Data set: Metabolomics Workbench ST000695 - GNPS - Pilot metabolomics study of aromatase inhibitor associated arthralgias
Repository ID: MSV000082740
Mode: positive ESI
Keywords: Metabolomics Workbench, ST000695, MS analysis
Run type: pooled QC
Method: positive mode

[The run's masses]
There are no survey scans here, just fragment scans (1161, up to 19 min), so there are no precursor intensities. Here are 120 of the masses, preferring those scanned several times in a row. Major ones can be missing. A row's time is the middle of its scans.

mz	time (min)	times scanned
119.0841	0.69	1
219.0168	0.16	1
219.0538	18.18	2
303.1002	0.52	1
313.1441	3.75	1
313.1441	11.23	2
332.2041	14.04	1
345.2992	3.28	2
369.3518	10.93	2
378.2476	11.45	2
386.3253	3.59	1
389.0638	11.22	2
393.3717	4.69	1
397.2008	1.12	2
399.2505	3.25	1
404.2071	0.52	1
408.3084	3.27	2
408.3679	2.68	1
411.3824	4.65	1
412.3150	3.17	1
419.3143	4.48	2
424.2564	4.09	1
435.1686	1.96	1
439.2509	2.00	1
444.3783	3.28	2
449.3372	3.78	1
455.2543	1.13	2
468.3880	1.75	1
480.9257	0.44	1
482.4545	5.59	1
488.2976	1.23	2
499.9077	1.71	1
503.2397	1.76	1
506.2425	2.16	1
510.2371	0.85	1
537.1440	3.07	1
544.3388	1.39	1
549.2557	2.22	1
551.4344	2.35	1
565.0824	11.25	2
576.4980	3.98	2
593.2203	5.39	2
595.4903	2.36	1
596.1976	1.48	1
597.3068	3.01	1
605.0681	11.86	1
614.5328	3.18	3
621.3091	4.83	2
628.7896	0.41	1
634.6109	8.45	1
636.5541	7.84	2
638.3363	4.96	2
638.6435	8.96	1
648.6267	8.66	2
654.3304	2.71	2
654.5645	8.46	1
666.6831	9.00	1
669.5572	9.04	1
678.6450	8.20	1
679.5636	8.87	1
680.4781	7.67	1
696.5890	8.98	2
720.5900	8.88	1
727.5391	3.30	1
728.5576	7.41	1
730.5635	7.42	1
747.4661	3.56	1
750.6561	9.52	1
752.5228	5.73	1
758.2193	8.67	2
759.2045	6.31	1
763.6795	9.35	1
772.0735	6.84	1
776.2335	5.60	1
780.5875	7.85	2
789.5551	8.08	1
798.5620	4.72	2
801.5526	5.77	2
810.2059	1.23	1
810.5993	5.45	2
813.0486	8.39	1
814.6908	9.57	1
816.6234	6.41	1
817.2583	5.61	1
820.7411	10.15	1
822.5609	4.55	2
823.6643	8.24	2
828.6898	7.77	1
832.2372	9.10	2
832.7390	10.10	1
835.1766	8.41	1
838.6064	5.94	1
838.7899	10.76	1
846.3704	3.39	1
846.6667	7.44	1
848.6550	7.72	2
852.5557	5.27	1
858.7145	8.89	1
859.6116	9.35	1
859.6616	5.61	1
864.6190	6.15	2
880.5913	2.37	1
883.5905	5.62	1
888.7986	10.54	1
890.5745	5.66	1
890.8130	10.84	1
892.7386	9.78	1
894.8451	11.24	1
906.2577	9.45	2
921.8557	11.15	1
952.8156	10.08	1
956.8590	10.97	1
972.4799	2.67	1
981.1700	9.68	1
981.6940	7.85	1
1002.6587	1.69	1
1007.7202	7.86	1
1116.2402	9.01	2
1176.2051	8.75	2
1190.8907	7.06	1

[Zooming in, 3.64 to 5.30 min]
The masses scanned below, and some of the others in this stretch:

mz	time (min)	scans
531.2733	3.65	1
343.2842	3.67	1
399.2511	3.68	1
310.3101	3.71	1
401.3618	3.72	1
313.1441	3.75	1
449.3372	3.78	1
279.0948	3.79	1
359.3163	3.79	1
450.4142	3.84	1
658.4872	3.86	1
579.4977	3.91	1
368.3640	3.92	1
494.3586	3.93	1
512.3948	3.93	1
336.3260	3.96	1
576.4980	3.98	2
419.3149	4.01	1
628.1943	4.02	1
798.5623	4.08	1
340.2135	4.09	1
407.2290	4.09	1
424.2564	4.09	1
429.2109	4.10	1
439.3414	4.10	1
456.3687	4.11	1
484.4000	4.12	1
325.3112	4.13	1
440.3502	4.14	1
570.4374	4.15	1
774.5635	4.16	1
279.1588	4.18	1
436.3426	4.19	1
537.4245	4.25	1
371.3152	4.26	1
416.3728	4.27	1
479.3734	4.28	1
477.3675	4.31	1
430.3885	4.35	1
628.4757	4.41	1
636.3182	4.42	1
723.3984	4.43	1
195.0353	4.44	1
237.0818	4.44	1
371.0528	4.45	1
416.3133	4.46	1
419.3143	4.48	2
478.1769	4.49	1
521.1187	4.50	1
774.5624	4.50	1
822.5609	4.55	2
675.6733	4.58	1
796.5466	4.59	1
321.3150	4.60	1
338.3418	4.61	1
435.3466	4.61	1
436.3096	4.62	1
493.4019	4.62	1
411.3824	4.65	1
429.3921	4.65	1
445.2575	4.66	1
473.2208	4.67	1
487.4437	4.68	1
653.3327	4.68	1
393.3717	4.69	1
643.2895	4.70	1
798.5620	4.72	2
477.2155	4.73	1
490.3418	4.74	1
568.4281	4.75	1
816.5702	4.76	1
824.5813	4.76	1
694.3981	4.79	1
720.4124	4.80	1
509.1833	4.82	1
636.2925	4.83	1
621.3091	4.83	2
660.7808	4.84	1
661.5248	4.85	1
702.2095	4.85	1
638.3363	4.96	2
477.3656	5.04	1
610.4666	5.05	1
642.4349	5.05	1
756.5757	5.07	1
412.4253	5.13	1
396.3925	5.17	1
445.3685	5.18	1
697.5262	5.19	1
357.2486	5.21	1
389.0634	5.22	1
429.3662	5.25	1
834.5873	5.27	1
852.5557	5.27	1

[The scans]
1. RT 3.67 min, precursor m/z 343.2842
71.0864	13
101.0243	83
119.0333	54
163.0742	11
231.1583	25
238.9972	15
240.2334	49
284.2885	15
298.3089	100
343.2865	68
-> Ion formula probably C20H39O4+. The call may need more than this one scan.

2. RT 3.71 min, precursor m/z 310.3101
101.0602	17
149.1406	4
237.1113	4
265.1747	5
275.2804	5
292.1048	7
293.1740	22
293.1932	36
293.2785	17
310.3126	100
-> Ion formula probably C20H40NO+. A better scan would help confirm this.

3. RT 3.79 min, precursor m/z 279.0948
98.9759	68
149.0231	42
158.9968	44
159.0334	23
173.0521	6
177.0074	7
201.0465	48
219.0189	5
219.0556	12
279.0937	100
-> Composition C18H16OP+; not identified further. Much of the strong signal is not assigned to this ion.

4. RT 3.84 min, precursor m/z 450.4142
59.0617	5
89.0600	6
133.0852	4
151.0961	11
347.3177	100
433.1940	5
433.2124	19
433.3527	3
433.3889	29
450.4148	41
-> Ion C25H56NO5+, likely [M+NH4]+ of C25H52O5; structure open.
Annotated peaks: 151.0961 = C6H15O4+ | 347.3177 = C20H43O4+ | 433.3889 = C25H53O5+ loss of NH3 | 450.4148 = precursor

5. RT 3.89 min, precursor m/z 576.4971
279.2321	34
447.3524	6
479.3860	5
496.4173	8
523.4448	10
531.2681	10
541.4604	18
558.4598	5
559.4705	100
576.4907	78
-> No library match. Ranked ion formulas (unconfirmed): C36H66NO4+, score 0.91. If right, neutral C36H62O4, [M+NH4]+. Under C36H66NO4+: fragments: 559.4705 C36H63O4+, 541.4604 C36H61O3+, 496.4173 C33H54NO2+, 279.2321 C18H31O2+. Mass differences fit NH3 to 559.4705, H2O + NH3 to 541.4604.

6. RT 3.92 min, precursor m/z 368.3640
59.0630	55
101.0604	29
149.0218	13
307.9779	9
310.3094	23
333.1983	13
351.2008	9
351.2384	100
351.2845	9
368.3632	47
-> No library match. Formula: undetermined. By mass alone: 101.0604 C5H9O2+.

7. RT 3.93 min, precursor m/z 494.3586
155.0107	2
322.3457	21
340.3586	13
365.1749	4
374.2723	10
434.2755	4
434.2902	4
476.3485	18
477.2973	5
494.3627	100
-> Probably LPE O-20:1, C25H52NO6P, as [M+H]+.
Annotated peaks: 155.0107 = C3H8O5P+ | 322.3457 = C22H44N+ | 340.3586 = C22H46NO+ | 476.3485 = C25H51NO5P+ loss of H2O | 494.3627 = precursor

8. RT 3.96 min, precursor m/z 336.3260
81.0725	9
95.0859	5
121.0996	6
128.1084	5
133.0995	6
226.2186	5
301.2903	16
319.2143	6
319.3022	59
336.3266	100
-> Composition C22H42NO+; not identified further. A better scan would help confirm this.

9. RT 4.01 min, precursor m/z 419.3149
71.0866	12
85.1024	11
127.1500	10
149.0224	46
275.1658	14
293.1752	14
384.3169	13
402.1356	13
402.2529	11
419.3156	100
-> Ion C26H43O4+, likely [M+H]+ of C26H42O4; structure open. Class: Benzene and substituted derivatives.
Annotated peaks: 71.0866 = C5H11+ | 85.1024 = C6H13+ | 149.0224 = C8H5O3+ | 275.1658 = C17H23O3+ | 293.1752 = C17H25O4+ | 419.3156 = precursor

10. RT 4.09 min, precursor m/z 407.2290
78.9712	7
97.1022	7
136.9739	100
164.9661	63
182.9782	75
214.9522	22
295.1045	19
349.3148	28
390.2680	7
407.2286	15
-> Ion formula probably C20H39O4S2+. Another ion of the same compound would help confirm this.

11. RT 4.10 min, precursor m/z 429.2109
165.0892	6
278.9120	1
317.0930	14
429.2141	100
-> Composition C20H38NaO4S2+; not identified further. Another ion of the same compound would help confirm this.

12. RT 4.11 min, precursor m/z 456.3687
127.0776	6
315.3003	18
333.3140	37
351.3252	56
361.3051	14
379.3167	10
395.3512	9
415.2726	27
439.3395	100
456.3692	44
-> Ion C26H50NO5+, likely [M+NH4]+ of C26H46O5; structure open. A better scan would help confirm this.
Chance of each structure for C26H46O5 [M+NH4]+: CCCCCCCCCCCCCCCCCC=C1CC(CO)(COC(C)=O)OC1=O, p=0.37 | none of these, p=0.63
Annotated peaks: 333.3140 = C23H41O+ | 351.3252 = C23H43O2+ | 395.3512 = C25H47O3+ loss of CH3NO2 | 439.3395 = C26H47O5+ loss of NH3 | 456.3692 = precursor

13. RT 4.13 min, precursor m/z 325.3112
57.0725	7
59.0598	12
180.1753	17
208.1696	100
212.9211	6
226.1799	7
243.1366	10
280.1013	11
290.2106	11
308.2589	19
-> Ion formula probably C21H41O2+. Another ion of the same compound would help confirm this.

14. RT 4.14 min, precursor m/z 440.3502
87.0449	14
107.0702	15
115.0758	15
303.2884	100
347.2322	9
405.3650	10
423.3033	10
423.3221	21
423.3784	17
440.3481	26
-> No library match. Ranked ion formulas (unconfirmed): C24H46N3O4+, score 0.42. By mass alone: 107.0702 C4H11O3+, 87.0449 C4H7O2+.

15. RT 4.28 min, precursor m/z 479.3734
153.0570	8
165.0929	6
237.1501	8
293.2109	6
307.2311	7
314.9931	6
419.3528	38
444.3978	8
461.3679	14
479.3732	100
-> Ion formula probably C29H51O5+.

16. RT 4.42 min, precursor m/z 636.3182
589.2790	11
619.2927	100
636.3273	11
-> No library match. Ranked ion formulas (unconfirmed): C24H50N3O16+, score 0.13. Mass differences fit NH3 to 619.2927.

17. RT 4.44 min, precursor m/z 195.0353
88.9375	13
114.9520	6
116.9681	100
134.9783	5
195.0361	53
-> Likely inorganic or metal-containing ion.

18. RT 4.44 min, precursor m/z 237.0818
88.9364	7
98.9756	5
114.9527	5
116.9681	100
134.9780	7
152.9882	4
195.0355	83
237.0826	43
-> Likely inorganic or metal-containing ion.

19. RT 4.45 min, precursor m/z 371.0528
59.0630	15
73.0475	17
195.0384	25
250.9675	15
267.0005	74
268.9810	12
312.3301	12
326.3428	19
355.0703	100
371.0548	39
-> Likely siloxane background ion.

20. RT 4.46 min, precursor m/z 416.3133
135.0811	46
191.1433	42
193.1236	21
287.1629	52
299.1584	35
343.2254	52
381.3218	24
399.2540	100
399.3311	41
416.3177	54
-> Ion C26H42NO3+, likely [M+NH4]+ of C26H38O3; structure open. Class: Benzene and substituted derivatives.
Annotated peaks: 135.0811 = C9H11O+ | 191.1433 = C13H19O+ | 193.1236 = C12H17O2+ | 287.1629 = C18H23O3+ | 343.2254 = C22H31O3+ loss of C4H11N | 416.3177 = precursor

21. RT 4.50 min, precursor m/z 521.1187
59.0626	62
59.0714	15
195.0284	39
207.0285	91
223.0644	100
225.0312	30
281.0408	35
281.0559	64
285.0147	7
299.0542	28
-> Likely siloxane background ion. A better scan would help confirm this.

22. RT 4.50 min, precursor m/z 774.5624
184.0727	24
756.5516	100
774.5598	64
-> Probably PC 34:2;O, C42H80NO9P, as [M+H]+.
Annotated peaks: 184.0727 = C5H15NO4P+ | 756.5516 = C42H79NO8P+ loss of H2O | 774.5598 = precursor

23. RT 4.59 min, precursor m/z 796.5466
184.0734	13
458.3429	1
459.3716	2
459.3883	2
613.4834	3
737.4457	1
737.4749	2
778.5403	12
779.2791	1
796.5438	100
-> Ion C44H79NO9P+, likely [M+H]+ of C44H78NO9P; structure open.
Annotated peaks: 184.0734 = C5H15NO4P+ | 458.3429 = C25H49NO4P+ | 737.4749 = C41H70O9P+ loss of C3H9N | 778.5403 = C44H77NO8P+ loss of H2O | 796.5438 = precursor

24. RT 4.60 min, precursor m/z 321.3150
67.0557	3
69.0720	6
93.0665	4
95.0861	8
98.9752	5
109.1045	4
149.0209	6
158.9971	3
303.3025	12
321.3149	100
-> Ion formula probably C22H41O+.

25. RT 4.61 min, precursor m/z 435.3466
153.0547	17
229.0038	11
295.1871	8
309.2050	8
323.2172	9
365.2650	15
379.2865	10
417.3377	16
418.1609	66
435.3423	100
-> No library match. Formula: undetermined. Mass differences fit H2O to 417.3377, C4H8 to 379.2865.

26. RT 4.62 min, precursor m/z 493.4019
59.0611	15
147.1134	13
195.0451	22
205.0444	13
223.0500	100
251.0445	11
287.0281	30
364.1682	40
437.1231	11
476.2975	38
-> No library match. Formula: undetermined. By mass alone: 59.0611 C2H7N2+.

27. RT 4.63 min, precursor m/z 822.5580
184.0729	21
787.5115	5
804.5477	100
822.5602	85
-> Ion formula probably C46H81NO9P+. A better scan would help confirm this.

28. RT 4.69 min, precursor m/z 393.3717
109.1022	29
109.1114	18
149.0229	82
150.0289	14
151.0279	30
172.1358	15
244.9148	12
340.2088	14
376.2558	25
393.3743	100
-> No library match. Formula: undetermined. By mass alone: 109.1022 C8H13+.

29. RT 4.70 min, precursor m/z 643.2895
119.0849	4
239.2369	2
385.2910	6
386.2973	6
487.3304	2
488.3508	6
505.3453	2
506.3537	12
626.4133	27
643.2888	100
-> Composition C33H50NaO7P2+; not identified further. Another ion of the same compound would help confirm this.

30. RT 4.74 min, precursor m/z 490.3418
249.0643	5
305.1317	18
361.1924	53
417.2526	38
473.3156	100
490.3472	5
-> Ion formula probably C29H49NO3P+. Class: Benzene and substituted derivatives.
Annotated peaks: 305.1317 = C17H22O3P+ | 361.1924 = C21H30O3P+ | 473.3156 = C29H46O3P+ loss of NH3 | 490.3472 = precursor

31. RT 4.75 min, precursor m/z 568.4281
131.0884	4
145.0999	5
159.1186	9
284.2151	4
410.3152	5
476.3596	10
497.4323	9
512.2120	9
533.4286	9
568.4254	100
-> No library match. Formula: undetermined.

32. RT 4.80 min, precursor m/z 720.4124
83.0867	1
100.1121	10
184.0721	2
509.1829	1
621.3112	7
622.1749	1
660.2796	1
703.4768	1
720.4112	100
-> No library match. Formula: undetermined. By mass alone: 100.1121 C6H14N+, 83.0867 C6H11+.

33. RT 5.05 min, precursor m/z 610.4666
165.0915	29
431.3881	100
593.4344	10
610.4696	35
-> Tentatively Cc1c(C)c2c(c(C)c1OC1OC(CO)C(O)C(O)C1O)CCC(C)(CCCC(C)CCCC(C)CCCC(C)C)O2 or a related isomer (C35H60O7, [M+NH4]+). Class: Prenol lipids.
Annotated peaks: 165.0915 = C10H13O2+ | 431.3881 = C29H51O2+ | 610.4696 = precursor

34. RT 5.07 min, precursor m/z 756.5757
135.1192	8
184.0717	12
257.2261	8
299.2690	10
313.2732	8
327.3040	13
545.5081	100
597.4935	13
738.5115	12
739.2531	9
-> Ion formula probably C46H78NO7+.
Annotated peaks: 257.2261 = C19H29+ | 313.2732 = C19H37O3+ | 327.3040 = C24H39+ | 545.5081 = C40H65+

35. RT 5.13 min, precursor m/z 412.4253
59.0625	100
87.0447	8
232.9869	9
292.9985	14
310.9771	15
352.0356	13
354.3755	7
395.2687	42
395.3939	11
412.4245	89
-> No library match. Formula: undetermined. By mass alone: 87.0447 C4H7O2+.

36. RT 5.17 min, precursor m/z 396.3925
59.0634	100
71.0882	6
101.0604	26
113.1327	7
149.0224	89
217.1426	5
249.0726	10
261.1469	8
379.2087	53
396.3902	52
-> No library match. Formula: undetermined. By mass alone: 113.1327 C8H17+, 101.0604 C5H9O2+.

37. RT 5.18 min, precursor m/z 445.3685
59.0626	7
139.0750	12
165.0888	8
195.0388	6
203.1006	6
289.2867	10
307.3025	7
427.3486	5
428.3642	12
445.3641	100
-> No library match. Formula: undetermined.

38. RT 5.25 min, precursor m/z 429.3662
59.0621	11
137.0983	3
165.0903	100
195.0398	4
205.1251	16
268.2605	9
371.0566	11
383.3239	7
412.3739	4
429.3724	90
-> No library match. Ranked ion formulas (unconfirmed): C24H49N2O4+, score 0.26.

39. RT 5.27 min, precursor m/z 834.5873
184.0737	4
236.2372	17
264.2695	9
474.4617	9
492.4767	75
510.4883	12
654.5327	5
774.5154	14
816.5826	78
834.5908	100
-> A weak lead: Hex2Cer 32:1;O2, C44H83NO13, [M+H]+.
Annotated peaks: 236.2372 = C16H30N+ | 264.2695 = C18H34N+ | 492.4767 = C32H62NO2+ | 510.4883 = C32H64NO3+ | 654.5327 = C38H72NO7+ | 774.5154 = C41H74O13+• | 816.5826 = C44H82NO12+ loss of H2O | 834.5908 = precursor

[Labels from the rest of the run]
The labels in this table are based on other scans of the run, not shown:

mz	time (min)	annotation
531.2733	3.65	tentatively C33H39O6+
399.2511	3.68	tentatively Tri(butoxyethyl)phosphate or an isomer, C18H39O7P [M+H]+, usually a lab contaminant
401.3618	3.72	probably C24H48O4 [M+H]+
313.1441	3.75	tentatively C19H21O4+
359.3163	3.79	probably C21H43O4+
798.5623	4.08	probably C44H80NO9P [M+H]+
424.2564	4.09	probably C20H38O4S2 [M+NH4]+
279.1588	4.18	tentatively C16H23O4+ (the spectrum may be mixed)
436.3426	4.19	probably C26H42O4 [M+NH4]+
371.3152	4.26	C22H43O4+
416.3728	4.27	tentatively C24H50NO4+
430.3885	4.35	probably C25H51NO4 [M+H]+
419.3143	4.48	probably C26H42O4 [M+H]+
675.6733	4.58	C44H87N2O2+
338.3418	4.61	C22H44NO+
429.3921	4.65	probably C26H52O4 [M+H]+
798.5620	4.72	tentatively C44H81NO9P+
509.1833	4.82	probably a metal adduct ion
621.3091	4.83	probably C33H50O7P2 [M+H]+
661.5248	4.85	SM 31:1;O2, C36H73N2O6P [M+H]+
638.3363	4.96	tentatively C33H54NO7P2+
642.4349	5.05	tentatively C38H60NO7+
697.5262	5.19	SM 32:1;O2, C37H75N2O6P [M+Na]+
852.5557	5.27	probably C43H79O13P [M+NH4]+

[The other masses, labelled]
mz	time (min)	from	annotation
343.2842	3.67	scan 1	tentatively C20H39O4+
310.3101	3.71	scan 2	tentatively C20H40NO+
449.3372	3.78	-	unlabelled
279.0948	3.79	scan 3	probably C18H16OP+ (the spectrum may be mixed)
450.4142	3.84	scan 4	probably C25H52O5 [M+NH4]+
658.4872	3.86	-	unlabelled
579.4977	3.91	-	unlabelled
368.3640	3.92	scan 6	unlabelled
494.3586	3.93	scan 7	likely LPE O-20:1, C25H52NO6P [M+H]+
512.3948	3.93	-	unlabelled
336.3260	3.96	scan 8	probably C22H42NO+
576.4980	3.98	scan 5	unlabelled
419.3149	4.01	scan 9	probably C26H42O4 [M+H]+
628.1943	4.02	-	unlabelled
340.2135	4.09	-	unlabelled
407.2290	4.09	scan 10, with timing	probably [M+H]+ of the molecule that gives 424.2564 (C20H38O4S2)
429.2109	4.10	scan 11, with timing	probably [M+Na]+ of the molecule that gives 424.2564 (C20H38O4S2)
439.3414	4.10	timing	probably [M+H]+ of the molecule that gives 456.3687 (C26H46O5)
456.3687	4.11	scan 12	probably C26H46O5 [M+NH4]+
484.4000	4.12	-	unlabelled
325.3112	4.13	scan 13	tentatively C21H41O2+
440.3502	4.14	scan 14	unlabelled
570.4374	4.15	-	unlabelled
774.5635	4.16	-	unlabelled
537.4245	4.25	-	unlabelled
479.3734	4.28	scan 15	tentatively C29H51O5+
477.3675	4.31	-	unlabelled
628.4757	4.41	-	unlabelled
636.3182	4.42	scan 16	unlabelled
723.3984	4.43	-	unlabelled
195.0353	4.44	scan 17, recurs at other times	probably an inorganic or metal-containing ion (perhaps background, or a peak's tail)
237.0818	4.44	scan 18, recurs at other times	probably an inorganic or metal-containing ion (perhaps background, or a peak's tail)
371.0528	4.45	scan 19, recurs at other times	probably a siloxane background ion (perhaps background, or a peak's tail)
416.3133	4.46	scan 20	probably C26H38O3 [M+NH4]+
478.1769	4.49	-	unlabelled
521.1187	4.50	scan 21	probably a siloxane background ion
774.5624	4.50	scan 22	likely PC 34:2;O, C42H80NO9P [M+H]+
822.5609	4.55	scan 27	tentatively C46H81NO9P+
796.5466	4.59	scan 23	probably C44H78NO9P [M+H]+
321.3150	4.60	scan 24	tentatively C22H41O+
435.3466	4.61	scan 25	unlabelled
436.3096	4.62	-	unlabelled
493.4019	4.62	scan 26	unlabelled
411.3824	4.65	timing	probably [M+H-H2O]+ of the molecule that gives 429.3921 (C26H52O4)
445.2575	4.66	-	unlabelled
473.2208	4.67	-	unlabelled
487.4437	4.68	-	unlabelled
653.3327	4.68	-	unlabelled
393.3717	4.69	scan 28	unlabelled
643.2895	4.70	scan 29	probably C33H50NaO7P2+
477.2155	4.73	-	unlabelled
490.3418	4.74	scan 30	tentatively C29H49NO3P+
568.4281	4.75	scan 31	unlabelled
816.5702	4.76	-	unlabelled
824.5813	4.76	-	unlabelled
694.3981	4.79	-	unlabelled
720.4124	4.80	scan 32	unlabelled
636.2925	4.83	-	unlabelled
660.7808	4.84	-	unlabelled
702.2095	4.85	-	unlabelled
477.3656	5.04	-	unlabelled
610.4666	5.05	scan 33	tentatively Cc1c(C)c2c(c(C)c1OC1OC(CO)C(O)C(O)C1O)CCC(C)(CCCC(C)CCCC(C)CCCC(C)C)O2 or an isomer, C35H60O7 [M+NH4]+
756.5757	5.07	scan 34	tentatively C46H78NO7+
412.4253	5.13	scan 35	unlabelled
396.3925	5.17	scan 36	unlabelled
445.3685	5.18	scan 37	unlabelled
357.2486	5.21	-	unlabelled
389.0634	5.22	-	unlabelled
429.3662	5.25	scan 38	unlabelled
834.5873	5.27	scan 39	tentatively Hex2Cer 32:1;O2, C44H83NO13 [M+H]+

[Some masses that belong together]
- At 4.09 min, 3 masses probably come from one molecule, C20H38O4S2: 424.2564 [M+NH4]+, 407.2290 [M+H]+ and 429.2109 [M+Na]+.
- At 4.11 min, 2 masses probably come from one molecule, C26H46O5: 456.3687 [M+NH4]+ and 439.3414 [M+H]+.
- At 4.65 min, 2 masses probably come from one molecule, C26H52O4: 429.3921 [M+H]+ and 411.3824 [M+H-H2O]+.